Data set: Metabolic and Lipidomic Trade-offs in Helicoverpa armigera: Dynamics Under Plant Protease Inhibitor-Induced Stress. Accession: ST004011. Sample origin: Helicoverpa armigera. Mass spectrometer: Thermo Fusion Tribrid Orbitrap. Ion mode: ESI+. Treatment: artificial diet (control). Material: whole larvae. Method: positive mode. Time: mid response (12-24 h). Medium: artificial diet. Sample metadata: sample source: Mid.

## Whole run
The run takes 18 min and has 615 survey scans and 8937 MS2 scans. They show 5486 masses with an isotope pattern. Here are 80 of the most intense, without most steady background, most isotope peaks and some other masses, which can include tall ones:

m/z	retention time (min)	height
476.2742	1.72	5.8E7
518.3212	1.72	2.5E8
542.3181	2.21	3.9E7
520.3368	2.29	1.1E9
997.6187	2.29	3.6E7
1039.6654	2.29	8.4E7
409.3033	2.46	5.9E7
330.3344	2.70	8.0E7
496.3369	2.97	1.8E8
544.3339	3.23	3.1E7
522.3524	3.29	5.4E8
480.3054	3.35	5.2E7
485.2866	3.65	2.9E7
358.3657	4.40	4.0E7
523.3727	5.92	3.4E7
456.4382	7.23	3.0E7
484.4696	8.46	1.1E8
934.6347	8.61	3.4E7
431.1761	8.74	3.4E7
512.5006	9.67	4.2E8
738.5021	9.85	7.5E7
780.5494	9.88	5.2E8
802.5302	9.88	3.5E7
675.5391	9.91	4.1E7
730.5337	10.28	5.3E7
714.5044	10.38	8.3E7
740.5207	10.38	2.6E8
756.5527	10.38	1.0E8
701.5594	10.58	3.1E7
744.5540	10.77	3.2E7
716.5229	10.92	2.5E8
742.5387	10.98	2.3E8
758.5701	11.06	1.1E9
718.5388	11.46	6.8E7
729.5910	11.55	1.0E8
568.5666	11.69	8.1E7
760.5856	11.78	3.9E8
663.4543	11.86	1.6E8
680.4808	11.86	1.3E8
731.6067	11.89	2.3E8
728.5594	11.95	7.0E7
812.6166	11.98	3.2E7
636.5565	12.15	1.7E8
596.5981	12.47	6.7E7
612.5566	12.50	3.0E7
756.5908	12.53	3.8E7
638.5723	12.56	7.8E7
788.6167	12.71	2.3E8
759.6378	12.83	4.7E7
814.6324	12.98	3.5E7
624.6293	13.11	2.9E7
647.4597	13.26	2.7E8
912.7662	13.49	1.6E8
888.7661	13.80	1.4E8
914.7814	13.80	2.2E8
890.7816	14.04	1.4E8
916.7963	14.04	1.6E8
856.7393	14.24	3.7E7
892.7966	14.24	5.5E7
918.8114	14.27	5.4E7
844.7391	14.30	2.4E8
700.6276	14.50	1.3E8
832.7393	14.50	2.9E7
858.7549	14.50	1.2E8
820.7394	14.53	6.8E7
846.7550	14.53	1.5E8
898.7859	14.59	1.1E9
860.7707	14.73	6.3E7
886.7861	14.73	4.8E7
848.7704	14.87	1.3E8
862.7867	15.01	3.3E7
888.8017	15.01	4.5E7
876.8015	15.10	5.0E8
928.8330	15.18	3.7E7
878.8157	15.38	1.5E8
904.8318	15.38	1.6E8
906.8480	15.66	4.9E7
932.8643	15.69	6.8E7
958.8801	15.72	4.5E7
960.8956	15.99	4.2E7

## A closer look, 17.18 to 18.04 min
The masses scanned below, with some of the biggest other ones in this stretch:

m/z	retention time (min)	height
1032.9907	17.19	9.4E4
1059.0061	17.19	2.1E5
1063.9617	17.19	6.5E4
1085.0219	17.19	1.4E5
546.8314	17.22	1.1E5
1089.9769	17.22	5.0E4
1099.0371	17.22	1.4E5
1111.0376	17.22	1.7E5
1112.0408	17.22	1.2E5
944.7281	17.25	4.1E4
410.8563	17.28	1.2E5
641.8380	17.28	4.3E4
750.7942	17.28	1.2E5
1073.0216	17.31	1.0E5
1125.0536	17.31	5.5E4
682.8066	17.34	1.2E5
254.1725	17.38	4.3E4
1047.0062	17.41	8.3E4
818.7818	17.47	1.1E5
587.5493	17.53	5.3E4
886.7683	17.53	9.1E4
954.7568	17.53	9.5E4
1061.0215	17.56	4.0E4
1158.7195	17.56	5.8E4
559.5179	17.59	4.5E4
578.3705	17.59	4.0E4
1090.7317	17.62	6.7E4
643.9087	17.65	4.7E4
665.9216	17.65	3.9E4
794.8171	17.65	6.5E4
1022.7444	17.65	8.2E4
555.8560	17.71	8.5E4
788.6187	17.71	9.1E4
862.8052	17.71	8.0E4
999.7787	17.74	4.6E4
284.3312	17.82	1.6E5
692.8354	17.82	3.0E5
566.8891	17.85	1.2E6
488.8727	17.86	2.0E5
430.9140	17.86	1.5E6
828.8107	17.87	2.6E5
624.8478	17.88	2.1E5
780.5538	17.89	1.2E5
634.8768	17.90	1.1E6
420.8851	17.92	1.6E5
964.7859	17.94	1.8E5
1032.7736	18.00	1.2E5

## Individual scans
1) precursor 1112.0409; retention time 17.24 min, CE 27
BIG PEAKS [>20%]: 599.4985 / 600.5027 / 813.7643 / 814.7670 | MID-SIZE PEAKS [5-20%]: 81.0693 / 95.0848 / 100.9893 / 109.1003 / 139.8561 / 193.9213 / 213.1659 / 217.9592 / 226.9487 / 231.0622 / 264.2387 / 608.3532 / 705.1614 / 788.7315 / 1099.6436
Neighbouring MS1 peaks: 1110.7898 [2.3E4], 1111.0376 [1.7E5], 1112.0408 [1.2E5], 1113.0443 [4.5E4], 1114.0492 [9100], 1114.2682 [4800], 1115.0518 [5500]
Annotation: Ion formula probably C72H136NO6+.

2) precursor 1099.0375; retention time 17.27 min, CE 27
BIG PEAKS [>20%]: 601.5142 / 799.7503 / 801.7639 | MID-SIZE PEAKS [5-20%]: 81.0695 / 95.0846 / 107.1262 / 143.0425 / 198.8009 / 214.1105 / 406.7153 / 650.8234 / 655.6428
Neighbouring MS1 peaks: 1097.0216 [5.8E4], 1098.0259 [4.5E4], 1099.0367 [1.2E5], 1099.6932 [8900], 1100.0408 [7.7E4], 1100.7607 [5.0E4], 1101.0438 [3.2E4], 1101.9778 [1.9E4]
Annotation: Composition C71H136NO6+; not identified further. Estimated probability 0.95. Class: Glycerolipids.
Peak assignments: m/z 81.0695 C6H9+; m/z 95.0846 C7H11+; m/z 799.7503 C53H99O4+; m/z 801.7639 C53H101O4+

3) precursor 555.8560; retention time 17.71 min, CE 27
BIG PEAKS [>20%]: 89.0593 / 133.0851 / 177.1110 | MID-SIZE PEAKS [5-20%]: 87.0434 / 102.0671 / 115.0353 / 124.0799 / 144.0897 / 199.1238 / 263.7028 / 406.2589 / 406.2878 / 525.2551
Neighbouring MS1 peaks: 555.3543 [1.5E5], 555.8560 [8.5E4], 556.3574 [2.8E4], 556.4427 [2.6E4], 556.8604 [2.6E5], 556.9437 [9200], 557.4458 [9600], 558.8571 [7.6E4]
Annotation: Low-mass fragments fit 89.0593 C4H9O2+, 87.0434 C4H7O2+. The spectrum may be mixed.

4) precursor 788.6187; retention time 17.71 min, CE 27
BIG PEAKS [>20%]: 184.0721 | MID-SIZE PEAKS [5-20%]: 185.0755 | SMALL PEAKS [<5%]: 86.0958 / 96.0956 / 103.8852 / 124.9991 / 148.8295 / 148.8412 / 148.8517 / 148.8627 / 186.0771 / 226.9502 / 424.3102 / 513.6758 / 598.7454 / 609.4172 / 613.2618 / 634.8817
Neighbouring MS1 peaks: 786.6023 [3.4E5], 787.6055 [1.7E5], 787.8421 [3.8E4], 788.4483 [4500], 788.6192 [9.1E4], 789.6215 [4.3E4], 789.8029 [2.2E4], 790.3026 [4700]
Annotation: phosphatidylcholine; PC 36:1; C44H86NO8P; [M+H]+.
Peak assignments: m/z 184.0721 C5H15NO4P+

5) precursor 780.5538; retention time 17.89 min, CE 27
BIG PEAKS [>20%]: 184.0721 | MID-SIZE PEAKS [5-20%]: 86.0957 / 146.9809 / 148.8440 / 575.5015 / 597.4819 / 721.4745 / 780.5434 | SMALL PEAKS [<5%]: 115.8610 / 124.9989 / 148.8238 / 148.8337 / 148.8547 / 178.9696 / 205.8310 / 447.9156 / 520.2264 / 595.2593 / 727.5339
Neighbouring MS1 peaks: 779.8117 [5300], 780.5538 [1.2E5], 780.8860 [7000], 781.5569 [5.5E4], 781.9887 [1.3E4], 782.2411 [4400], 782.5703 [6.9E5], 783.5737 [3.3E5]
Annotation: Ion formula probably C42H80NNaO8P+. Estimated probability 0.62. Class: Glycerophospholipids.
Peak assignments: m/z 86.0957 C5H12N+; m/z 146.9809 C2H5NaO4P+; m/z 721.4745 C39H71NaO8P+ (C3H9N lost); m/z 780.5434 precursor

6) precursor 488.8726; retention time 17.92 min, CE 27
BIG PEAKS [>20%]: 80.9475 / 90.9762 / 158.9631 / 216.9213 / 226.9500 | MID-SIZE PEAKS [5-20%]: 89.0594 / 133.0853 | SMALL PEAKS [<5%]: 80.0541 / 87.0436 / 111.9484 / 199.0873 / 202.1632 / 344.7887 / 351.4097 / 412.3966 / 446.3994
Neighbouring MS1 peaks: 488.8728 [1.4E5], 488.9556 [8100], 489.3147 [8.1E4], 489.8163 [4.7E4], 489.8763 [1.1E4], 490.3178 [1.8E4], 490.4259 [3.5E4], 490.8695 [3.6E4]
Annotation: Likely inorganic or metal-containing ion. Estimated probability 0.80.

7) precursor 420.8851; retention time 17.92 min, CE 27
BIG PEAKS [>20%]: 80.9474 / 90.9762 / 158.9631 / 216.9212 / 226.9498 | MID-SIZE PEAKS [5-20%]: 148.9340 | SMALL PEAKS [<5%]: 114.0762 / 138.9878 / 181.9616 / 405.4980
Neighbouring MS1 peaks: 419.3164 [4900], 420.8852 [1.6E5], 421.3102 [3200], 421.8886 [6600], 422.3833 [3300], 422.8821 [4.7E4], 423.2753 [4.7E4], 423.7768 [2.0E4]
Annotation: Likely inorganic or metal-containing ion. Estimated probability 0.80.

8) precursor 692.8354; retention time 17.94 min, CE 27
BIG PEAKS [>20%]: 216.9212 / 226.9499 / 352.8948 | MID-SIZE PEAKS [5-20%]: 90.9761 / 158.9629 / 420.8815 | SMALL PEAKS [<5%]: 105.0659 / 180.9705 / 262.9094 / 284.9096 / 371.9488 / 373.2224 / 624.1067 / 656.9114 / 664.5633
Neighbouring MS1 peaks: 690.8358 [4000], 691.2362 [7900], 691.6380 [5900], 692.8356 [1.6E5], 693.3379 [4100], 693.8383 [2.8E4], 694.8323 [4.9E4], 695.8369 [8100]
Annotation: Likely inorganic or metal-containing ion. Estimated probability 0.80.

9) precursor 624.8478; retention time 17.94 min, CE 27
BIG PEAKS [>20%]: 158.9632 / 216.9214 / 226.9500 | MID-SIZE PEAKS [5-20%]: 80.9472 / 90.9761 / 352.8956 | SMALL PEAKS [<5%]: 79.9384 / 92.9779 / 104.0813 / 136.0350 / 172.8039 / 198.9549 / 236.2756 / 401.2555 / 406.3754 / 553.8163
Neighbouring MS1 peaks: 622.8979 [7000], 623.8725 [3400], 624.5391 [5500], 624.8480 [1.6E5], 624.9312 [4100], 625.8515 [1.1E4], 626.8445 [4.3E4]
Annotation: Likely inorganic or metal-containing ion. Estimated probability 0.80.

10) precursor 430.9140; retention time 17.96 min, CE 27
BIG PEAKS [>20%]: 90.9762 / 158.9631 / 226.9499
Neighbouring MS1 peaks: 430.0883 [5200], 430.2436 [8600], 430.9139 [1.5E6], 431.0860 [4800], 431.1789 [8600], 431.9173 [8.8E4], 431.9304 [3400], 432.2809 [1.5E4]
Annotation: Likely salt cluster ion. Estimated probability 0.80.

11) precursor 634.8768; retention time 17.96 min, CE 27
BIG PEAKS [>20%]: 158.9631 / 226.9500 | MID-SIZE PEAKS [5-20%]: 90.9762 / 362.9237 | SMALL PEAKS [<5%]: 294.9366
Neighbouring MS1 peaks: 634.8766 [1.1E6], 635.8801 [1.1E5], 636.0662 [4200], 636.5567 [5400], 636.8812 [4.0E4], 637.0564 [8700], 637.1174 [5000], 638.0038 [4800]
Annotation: Likely salt cluster ion. Estimated probability 0.80.

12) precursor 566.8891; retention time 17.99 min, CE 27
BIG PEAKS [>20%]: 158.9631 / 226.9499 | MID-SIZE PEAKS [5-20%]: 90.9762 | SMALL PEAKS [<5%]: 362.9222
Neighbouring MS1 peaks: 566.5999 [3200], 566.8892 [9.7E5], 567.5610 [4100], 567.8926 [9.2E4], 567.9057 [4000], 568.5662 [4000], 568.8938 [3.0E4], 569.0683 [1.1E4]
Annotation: Likely salt cluster ion. Estimated probability 0.80.

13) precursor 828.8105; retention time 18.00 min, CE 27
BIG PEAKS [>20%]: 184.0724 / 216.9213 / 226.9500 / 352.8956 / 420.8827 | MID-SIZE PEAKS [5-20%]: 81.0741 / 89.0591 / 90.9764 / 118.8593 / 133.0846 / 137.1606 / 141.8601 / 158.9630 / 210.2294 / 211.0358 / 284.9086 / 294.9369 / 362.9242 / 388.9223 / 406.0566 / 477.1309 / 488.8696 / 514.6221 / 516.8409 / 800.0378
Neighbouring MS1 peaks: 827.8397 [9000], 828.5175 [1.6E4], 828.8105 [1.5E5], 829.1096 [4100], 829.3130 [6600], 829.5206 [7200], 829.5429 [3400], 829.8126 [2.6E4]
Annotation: Likely salt cluster ion: C11H11O22ClNa13+. Estimated probability 0.66.

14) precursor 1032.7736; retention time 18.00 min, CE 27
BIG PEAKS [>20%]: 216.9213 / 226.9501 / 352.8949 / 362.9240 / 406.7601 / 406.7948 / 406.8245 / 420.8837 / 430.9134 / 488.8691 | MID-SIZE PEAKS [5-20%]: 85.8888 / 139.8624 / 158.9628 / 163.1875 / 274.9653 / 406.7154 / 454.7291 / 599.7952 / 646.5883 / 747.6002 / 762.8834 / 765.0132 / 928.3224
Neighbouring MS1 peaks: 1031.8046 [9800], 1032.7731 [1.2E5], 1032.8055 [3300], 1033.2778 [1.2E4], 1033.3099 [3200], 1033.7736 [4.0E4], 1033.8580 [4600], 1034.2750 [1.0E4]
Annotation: Likely salt cluster ion: C14O14ClF21Na9+. Estimated probability 0.74.

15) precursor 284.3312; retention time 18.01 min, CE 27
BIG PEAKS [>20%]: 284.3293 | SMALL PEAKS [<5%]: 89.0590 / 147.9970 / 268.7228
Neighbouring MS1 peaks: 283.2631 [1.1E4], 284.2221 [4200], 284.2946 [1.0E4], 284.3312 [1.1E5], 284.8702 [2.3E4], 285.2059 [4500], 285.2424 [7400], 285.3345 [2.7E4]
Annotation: Ion formula probably C19H42N+.

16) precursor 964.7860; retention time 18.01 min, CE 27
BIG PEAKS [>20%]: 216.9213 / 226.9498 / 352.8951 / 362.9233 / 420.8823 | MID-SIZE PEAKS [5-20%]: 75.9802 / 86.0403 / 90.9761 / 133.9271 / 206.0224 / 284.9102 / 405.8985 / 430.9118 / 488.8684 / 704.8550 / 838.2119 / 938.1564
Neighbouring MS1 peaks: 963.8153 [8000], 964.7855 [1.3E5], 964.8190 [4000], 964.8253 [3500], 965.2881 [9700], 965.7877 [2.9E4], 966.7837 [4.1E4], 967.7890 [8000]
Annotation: Likely salt cluster ion: C13H13O26ClNa15+. Estimated probability 0.94.

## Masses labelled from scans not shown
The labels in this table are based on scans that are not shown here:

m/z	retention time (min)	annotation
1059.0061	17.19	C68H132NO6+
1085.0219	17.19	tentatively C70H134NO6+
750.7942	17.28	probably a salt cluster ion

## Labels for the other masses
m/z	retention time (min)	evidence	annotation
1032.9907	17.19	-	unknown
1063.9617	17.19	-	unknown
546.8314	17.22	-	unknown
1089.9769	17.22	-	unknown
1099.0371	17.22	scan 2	C71H136NO6+
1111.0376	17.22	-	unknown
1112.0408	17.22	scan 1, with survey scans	probably an isotope peak of 1111.0376
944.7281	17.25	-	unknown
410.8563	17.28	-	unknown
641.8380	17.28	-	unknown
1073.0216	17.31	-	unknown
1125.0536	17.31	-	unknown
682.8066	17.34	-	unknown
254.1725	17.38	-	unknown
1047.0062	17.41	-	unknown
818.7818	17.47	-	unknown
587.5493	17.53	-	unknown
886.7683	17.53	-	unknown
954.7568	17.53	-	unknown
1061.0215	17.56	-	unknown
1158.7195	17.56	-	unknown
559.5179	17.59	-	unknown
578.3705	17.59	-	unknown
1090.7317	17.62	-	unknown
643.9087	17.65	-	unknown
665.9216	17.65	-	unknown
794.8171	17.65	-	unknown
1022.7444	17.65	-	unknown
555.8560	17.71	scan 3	unknown
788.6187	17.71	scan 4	PC 36:1, C44H86NO8P [M+H]+
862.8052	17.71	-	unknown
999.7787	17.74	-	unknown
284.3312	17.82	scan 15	tentatively C19H42N+
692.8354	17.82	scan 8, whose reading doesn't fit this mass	unknown
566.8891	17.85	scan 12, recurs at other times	probably a salt cluster ion (perhaps background, or a peak's tail)
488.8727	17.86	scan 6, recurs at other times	probably an inorganic or metal-containing ion (perhaps background, or a peak's tail)
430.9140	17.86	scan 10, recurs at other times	probably a salt cluster ion (perhaps background, or a peak's tail)
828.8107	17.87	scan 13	probably a salt cluster ion
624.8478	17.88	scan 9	probably an inorganic or metal-containing ion
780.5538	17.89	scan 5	tentatively C42H80NNaO8P+
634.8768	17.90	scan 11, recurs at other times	probably a salt cluster ion (perhaps background, or a peak's tail)
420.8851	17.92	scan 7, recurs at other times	probably an inorganic or metal-containing ion (perhaps background, or a peak's tail)
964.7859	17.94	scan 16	probably a salt cluster ion
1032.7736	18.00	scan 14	probably a salt cluster ion